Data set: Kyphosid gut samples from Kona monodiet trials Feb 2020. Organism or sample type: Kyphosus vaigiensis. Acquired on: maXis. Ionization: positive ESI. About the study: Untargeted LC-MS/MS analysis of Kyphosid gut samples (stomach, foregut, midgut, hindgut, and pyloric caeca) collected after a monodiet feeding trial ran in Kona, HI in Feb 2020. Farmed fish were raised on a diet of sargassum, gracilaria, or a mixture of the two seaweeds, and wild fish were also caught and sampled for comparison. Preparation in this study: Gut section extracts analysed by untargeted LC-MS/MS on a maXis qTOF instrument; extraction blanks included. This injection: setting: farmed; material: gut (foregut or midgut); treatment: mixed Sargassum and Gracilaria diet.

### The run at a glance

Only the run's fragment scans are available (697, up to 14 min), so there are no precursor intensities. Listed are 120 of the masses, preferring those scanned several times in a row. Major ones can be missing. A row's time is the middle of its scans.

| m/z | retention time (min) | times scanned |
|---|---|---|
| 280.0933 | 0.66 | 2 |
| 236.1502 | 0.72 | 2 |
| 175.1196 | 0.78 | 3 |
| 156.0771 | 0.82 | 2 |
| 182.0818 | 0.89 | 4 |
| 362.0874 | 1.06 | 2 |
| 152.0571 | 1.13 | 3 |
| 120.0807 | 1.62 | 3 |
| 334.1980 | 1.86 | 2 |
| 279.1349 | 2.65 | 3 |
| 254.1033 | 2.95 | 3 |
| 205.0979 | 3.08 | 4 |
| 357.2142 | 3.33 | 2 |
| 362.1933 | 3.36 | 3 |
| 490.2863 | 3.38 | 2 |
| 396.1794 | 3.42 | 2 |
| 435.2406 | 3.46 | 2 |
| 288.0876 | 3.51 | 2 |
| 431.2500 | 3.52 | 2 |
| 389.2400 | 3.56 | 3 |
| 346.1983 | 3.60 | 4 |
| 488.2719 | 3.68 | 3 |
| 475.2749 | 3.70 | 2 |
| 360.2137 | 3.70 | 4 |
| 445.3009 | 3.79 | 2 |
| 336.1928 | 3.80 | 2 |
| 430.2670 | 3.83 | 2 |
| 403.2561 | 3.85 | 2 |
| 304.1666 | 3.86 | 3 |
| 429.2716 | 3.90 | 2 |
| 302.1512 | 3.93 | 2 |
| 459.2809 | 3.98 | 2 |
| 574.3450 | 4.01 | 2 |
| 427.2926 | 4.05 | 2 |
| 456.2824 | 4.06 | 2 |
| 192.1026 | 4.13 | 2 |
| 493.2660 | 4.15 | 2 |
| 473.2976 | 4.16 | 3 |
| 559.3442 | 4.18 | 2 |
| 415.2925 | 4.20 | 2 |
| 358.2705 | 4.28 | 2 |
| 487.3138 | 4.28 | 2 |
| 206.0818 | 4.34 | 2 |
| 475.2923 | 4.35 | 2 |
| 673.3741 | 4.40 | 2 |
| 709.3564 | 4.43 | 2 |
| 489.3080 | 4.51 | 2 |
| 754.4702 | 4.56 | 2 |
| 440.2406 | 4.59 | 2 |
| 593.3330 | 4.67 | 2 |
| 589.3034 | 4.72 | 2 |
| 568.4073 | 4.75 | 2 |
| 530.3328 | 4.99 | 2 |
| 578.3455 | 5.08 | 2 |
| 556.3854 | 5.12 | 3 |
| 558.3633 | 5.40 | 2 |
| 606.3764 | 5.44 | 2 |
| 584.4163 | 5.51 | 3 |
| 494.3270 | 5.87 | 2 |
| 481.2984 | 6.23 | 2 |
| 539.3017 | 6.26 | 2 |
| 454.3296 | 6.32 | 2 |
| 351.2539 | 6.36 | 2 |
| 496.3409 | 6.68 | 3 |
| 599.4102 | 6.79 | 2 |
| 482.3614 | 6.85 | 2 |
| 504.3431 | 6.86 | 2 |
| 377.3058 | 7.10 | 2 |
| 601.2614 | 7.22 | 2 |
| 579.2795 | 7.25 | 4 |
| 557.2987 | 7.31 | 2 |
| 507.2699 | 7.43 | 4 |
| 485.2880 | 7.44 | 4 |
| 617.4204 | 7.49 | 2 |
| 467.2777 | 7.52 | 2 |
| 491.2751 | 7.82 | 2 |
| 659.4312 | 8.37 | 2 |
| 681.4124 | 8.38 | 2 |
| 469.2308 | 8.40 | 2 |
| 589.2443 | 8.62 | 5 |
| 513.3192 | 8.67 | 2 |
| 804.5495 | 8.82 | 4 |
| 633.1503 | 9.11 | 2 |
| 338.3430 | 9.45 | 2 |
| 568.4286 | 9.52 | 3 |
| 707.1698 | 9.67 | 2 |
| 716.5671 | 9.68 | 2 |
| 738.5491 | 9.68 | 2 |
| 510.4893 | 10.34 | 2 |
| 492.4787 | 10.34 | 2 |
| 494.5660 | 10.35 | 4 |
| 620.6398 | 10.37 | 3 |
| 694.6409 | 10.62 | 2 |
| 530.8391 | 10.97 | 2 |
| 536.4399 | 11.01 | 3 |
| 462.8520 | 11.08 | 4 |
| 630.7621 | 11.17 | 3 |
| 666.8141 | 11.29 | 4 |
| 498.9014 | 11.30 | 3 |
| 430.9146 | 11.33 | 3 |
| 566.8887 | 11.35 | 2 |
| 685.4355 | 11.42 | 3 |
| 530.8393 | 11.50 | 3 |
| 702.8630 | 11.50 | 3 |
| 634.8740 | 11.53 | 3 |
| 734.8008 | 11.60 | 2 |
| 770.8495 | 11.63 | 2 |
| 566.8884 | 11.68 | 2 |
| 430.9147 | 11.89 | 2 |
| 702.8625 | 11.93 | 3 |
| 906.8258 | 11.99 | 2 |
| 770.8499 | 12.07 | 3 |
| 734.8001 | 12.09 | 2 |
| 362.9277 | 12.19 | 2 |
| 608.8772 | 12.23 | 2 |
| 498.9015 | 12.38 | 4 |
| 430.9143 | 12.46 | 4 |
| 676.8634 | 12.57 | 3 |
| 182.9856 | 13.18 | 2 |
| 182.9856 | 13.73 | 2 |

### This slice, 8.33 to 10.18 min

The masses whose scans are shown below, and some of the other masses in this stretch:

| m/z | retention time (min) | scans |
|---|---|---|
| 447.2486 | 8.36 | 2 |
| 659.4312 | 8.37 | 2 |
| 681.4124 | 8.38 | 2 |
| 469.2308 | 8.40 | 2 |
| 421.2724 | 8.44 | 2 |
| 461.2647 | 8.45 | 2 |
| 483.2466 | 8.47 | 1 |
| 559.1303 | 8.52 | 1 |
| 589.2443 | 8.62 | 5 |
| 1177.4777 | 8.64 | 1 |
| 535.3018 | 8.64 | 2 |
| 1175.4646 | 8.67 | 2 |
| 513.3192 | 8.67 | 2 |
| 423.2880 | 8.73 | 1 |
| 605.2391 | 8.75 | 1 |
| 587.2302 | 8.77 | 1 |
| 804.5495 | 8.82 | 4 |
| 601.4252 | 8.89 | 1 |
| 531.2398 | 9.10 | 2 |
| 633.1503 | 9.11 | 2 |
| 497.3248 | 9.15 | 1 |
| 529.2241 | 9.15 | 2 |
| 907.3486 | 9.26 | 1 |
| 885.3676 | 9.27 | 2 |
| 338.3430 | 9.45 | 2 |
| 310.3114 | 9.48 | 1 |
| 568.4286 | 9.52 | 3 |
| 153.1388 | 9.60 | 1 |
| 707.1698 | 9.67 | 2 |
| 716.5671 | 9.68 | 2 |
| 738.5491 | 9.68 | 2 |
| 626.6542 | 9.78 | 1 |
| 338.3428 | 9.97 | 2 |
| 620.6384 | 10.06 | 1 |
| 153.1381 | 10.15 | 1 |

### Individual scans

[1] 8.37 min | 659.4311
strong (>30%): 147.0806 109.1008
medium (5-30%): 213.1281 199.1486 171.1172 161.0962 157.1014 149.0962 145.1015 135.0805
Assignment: [M+H]+, C42H58O6, CC(=O)OC1CC(C)(C)C(=C=CC(C)=CC=CC(C)=CC=CC=C(C)C=CC=C(C)C(=O)CC23OC2(C)CC(O)CC3(C)C)C(C)(O)C1, Fucoxanthin [level 2]. Compound class: Prenol lipids.
Peaks:
- 109.1008 = C8H13+
- 135.0805 = C9H11O+
- 145.1015 = C11H13+
- 147.0806 = C10H11O+
- 149.0962 = C10H13O+
- 157.1014 = C12H13+
- 161.0962 = C11H13O+
- 171.1172 = C13H15+
- 199.1486 = C15H19+
- 213.1281 = C15H17O+

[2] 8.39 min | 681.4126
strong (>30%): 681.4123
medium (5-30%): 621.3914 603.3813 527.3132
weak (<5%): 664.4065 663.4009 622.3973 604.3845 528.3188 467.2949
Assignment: Appears at about the same time as scan 1, and the two masses fit one molecule, C42H58O6, as [M+H]+ there and [M+Na]+ here. [M+Na]+ of C42H58O6, probably Fucoxanthin, CC(=O)OC1CC(C)(C)C(=C=CC(C)=CC=CC(C)=CC=CC=C(C)C=CC=C(C)C(=O)CC23OC2(C)CC(O)CC3(C)C)C(C)(O)C1. (p = 0.81). Likely class: Prenol lipids.
Peaks:
- 467.2949 = C33H39O2+
- 621.3914 = C40H54NaO4+ loss of C2H4O2
- 663.4009 = C42H56NaO5+ loss of H2O
- 664.4065 = C42H57NaO5+•
- 681.4123 = C42H58NaO6+ precursor
Ranked candidates for C42H58O6 [M+Na]+:
- Fucoxanthin, CC(=O)OC1CC(C)(C)C(=C=CC(C)=CC=CC(C)=CC=CC=C(C)C=CC=C(C)C(=O)CC23OC2(C)CC(O)CC3(C)C)C(C)(O)C1: 0.81
- CC(=O)OC1CC(C)(C)C2(C=CC(C)=CC=CC(C)=CC=CC=C(C)C=CC=C(C)C(=O)CC34OC3(C)CC(O)CC4(C)C)OC2(C)C1: 0.03
- none of these: 0.16

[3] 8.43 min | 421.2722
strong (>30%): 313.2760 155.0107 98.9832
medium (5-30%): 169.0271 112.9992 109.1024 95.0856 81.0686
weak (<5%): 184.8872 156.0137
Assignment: Best ion formula, uncertain: C21H42O6P+. This ion alone may not settle the call. (p = 0.62).
Peaks:
- 95.0856 = C7H11+
- 98.9832 = H4O4P+
- 112.9992 = CH6O4P+
- 155.0107 = C3H8O5P+

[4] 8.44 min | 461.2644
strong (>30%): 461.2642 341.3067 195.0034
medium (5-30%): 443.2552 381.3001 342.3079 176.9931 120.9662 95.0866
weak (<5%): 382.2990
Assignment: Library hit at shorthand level: LPA 18:0 | C21H43O7P | [M+Na]+. Branching and the place of the chain on the backbone are not determined. (lysophosphatidic acid).
Peaks:
- 176.9931 = C3H7NaO5P+
- 195.0034 = C3H9NaO6P+
- 461.2642 = C21H43NaO7P+ precursor

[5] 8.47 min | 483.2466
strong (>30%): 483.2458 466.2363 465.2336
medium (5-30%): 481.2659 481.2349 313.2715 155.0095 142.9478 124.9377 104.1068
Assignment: Appears at about the same time as scan 4, and the two masses fit one molecule, C21H43O7P, as [M+Na]+ there and [M+2Na-H]+ here. From this scan alone: Losses from the precursor: H2O to 465.2336. Fragments with one fitting formula: 104.1068 C5H14NO+.

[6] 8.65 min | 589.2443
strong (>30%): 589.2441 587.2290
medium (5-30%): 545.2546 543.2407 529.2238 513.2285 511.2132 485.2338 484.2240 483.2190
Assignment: Best ion formula, uncertain: C35H33N4O5+. (p = 0.58).
Peaks:
- 511.2132 = C33H27N4O2+ loss of C2H6O3
- 513.2285 = C33H29N4O2+ loss of C2H4O3
- 529.2238 = C33H29N4O3+ loss of C2H4O2
- 543.2407 = C34H31N4O3+ loss of CH2O2
- 545.2546 = C34H33N4O3+ loss of CO2
- 589.2441 = C35H33N4O5+ precursor
Ranked candidates for C35H32N4O5 [M+H]+:
- C=Cc1c(C)c2cc3nc(c4c5[nH]c(cc6nc(cc1[nH]2)C(C)=C6CC)c(C)c5C(=O)C4C(=O)OC)C(C=CC(=O)O)=C3C: 0.47
- none of these: 0.53

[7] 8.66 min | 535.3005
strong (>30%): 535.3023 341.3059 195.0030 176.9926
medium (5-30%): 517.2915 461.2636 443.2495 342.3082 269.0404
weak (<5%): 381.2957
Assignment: Probably LPG 18:0, C24H49O9P, as [M+Na]+. (p = 0.88).
Peaks:
- 176.9926 = C3H7NaO5P+
- 195.0030 = C3H9NaO6P+
- 341.3059 = C21H41O3+ loss of C3H8NaO6P
- 381.2957 = C21H42NaO4+ loss of C3H7O5P
- 517.2915 = C24H47NaO8P+ loss of H2O
- 535.3023 = C24H49NaO9P+ precursor

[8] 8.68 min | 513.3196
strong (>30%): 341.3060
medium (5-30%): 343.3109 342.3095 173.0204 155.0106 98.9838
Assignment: Comes out with scan 7, and the two masses fit one molecule, C24H49O9P, as [M+Na]+ there and [M+H]+ here. Probably LPG 18:0, C24H49O9P, as [M+H]+. (p = 0.74).
Peaks:
- 98.9838 = H4O4P+
- 155.0106 = C3H8O5P+
- 173.0204 = C3H10O6P+
- 341.3060 = C21H41O3+ loss of C3H9O6P

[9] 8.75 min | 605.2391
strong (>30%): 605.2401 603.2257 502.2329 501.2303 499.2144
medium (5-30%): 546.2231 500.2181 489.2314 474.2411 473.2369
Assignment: Best ion formula, uncertain: C35H33N4O6+. (p = 0.54). Likely class: Tetrapyrroles and derivatives.
Peaks:
- 474.2411 = C33H32NO2+ loss of C2HN3O4
- 546.2231 = C33H30N4O4+•
- 605.2401 = C35H33N4O6+ precursor
Ranked candidates for C35H32N4O6 [M+H]+:
- C=Cc1c(C)c2cc3nc(c4c5[nH]c(cc6nc(cc1[nH]2)C(C)=C6CC)c(C)c5C(=O)C4(O)C(=O)OC)C(C=CC(=O)O)=C3C: 0.42
- none of these: 0.58

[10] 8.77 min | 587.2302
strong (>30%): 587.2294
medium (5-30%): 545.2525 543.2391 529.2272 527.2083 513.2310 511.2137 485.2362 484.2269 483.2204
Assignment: Losses from the precursor: CO2 to 543.2391, C2H4O2 to 527.2083.

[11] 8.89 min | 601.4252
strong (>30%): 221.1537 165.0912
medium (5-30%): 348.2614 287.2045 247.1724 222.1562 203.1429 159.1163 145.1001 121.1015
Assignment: Best ion formula, uncertain: C40H57O4+. A better scan would help confirm this. (p = 0.87).
Peaks:
- 121.1015 = C9H13+
- 145.1001 = C11H13+
- 159.1163 = C12H15+
- 165.0912 = C10H13O2+
- 203.1429 = C14H19O+
- 221.1537 = C14H21O2+

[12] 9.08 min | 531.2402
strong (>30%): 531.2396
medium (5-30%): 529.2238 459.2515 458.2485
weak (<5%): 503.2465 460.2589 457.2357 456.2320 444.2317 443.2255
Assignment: Best ion formula, uncertain: C33H31N4O3+.

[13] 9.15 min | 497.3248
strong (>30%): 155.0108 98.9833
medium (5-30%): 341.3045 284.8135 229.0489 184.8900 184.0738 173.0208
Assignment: A weak lead: LPG O-18:1, C24H49O8P, [M+H]+. (p = 0.55).
Peaks:
- 98.9833 = H4O4P+
- 155.0108 = C3H8O5P+
- 173.0208 = C3H10O6P+
- 341.3045 = C21H41O3+ loss of C3H9O5P

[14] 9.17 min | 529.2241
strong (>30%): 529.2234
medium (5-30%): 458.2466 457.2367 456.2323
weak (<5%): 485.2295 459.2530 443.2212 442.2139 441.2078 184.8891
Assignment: Losses from the precursor: C3H2O3 to 443.2212.

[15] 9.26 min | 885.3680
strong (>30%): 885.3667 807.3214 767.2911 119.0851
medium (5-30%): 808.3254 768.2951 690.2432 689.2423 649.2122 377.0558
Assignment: Tentatively CC(C)(c1ccccc1)c1ccc(OP2(=O)OCC3(CO2)COP(=O)(Oc2ccc(C(C)(C)c4ccccc4)cc2C(C)(C)c2ccccc2)OC3)c(C(C)(C)c2ccccc2)c1 (C53H58O8P2, [M+H]+). (p = 0.54).
Peaks:
- 119.0851 = C9H11+
- 768.2951 = C44H50O8P2+•
- 807.3214 = C47H53O8P2+ loss of C6H6
- 885.3667 = C53H59O8P2+ precursor
Ranked candidates for C53H58O8P2 [M+H]+:
- CC(C)(c1ccccc1)c1ccc(OP2(=O)OCC3(CO2)COP(=O)(Oc2ccc(C(C)(C)c4ccccc4)cc2C(C)(C)c2ccccc2)OC3)c(C(C)(C)c2ccccc2)c1: 0.54
- none of these: 0.46

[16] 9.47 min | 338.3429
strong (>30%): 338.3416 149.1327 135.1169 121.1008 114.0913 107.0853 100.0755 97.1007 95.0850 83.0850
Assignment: Likely formula C22H43NO ([M+H]+, ion C22H44NO+). (p = 0.97). Likely class: Fatty Acyls.
Peaks:
- 83.0850 = C6H11+
- 95.0850 = C7H11+
- 97.1007 = C7H13+
- 100.0755 = C5H10NO+
- 107.0853 = C8H11+
- 114.0913 = C6H12NO+
- 121.1008 = C9H13+
- 135.1169 = C10H15+
- 149.1327 = C11H17+
- 338.3416 = C22H44NO+ precursor

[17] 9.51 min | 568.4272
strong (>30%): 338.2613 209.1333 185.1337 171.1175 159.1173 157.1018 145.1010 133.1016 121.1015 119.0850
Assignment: Fragments with one fitting formula: 171.1175 C13H15+, 159.1173 C12H15+, 157.1018 C12H13+, 145.1010 C11H13+, 133.1016 C10H13+, 121.1015 C9H13+, 119.0850 C9H11+.

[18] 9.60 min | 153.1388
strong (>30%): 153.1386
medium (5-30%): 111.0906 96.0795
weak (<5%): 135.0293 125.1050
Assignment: Ion formula C9H17N2+; adduct and structure open.

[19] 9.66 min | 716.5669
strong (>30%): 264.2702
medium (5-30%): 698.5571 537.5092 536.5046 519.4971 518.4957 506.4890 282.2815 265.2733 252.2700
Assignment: Ion formula C40H78NO9+; adduct and structure open. A better scan would help confirm this.

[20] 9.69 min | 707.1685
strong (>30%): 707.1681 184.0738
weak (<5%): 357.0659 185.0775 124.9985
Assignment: Likely siloxane background ion. A better scan would help confirm this. (p = 0.87)

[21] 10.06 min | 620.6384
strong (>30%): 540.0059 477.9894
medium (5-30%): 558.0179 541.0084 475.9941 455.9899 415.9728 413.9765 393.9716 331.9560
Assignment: Likely inorganic or metal-containing ion. A better scan would help confirm this. (p = 0.74)

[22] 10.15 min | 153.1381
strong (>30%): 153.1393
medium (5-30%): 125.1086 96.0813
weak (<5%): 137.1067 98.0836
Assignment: Best ion formula, uncertain: C9H17N2+. (p = 0.70).
Peaks:
- 96.0813 = C6H10N+ loss of C3H7N
- 137.1067 = C8H13N2+ loss of CH4
- 153.1393 = C9H17N2+ precursor

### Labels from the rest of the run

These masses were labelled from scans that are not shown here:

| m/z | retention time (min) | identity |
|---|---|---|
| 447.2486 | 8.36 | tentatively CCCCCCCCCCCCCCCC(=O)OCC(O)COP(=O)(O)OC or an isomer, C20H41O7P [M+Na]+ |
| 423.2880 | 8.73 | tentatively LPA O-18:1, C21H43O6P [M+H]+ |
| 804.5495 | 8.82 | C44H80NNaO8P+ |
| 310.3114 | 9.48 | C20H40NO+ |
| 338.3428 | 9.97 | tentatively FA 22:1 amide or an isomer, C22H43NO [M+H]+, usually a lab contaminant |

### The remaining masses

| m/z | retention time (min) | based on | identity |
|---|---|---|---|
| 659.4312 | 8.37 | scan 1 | putatively Fucoxanthin, C42H58O6 [M+H]+ |
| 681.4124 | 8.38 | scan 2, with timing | probably [M+Na]+ of the molecule that gives 659.4312 (putatively Fucoxanthin) |
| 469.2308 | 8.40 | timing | probably [M+2Na-H]+ of the molecule that gives 447.2486 (tentatively CCCCCCCCCCCCCCCC(=O)OCC(O)COP(=O)(O)OC or an isomer) |
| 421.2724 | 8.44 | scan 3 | tentatively C21H42O6P+ |
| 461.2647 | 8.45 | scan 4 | putatively LPA 18:0, C21H43O7P [M+Na]+ |
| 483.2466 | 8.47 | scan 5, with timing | probably [M+2Na-H]+ of the molecule that gives 461.2647 (putatively LPA 18:0) |
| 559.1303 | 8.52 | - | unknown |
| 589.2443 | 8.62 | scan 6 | tentatively C35H33N4O5+ |
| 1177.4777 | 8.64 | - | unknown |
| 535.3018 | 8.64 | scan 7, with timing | probably [M+Na]+ of the molecule that gives 513.3192 (likely LPG 18:0) |
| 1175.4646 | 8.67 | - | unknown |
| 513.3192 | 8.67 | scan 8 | likely LPG 18:0, C24H49O9P [M+H]+ |
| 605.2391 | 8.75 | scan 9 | tentatively C35H33N4O6+ |
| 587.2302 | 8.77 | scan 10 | unknown |
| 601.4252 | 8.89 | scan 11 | tentatively C40H57O4+ |
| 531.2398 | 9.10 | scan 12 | tentatively C33H31N4O3+ |
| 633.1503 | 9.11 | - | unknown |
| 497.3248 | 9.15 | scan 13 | tentatively LPG O-18:1, C24H49O8P [M+H]+ |
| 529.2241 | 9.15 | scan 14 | unknown |
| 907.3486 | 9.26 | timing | probably [M+Na]+ of the molecule that gives 885.3676 (C53H58O8P2), usually a lab contaminant |
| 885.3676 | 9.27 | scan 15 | tentatively CC(C)(c1ccccc1)c1ccc(OP2(=O)OCC3(CO2)COP(=O)(Oc2ccc(C(C)(C)c4ccccc4)cc2C(C)(C)c2ccccc2)OC3)c(C(C)(C)c2ccccc2)c1, C53H58O8P2 [M+H]+, usually a lab contaminant |
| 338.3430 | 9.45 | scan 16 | probably C22H43NO [M+H]+ |
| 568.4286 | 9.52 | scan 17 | unknown |
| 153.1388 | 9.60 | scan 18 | probably C9H17N2+ |
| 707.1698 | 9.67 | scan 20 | probably a siloxane background ion |
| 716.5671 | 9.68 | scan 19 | probably C40H78NO9+ |
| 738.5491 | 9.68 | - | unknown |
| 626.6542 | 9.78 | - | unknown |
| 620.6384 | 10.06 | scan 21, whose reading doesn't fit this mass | unknown |
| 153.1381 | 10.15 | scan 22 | tentatively C9H17N2+ |

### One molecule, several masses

- At 8.36 min, 2 masses probably come from one molecule, tentatively CCCCCCCCCCCCCCCC(=O)OCC(O)COP(=O)(O)OC or an isomer (C20H41O7P): 447.2486 [M+Na]+ and 469.2308 [M+2Na-H]+.
- At 8.37 min, 2 masses probably come from one molecule, putatively Fucoxanthin (C42H58O6): 659.4312 [M+H]+ and 681.4124 [M+Na]+.
- At 8.45 min, 2 masses probably come from one molecule, putatively LPA 18:0 (C21H43O7P): 461.2647 [M+Na]+ and 483.2466 [M+2Na-H]+.
- At 8.67 min, 2 masses probably come from one molecule, likely LPG 18:0 (C24H49O9P): 513.3192 [M+H]+ and 535.3018 [M+Na]+.
- At 9.27 min, 2 masses probably come from one molecule, tentatively CC(C)(c1ccccc1)c1ccc(OP2(=O)OCC3(CO2)COP(=O)(Oc2ccc(C(C)(C)c4ccccc4)cc2C(C)(C)c2ccccc2)OC3)c(C(C)(C)c2ccccc2)c1 (C53H58O8P2), usually a lab contaminant: 885.3676 [M+H]+ and 907.3486 [M+Na]+.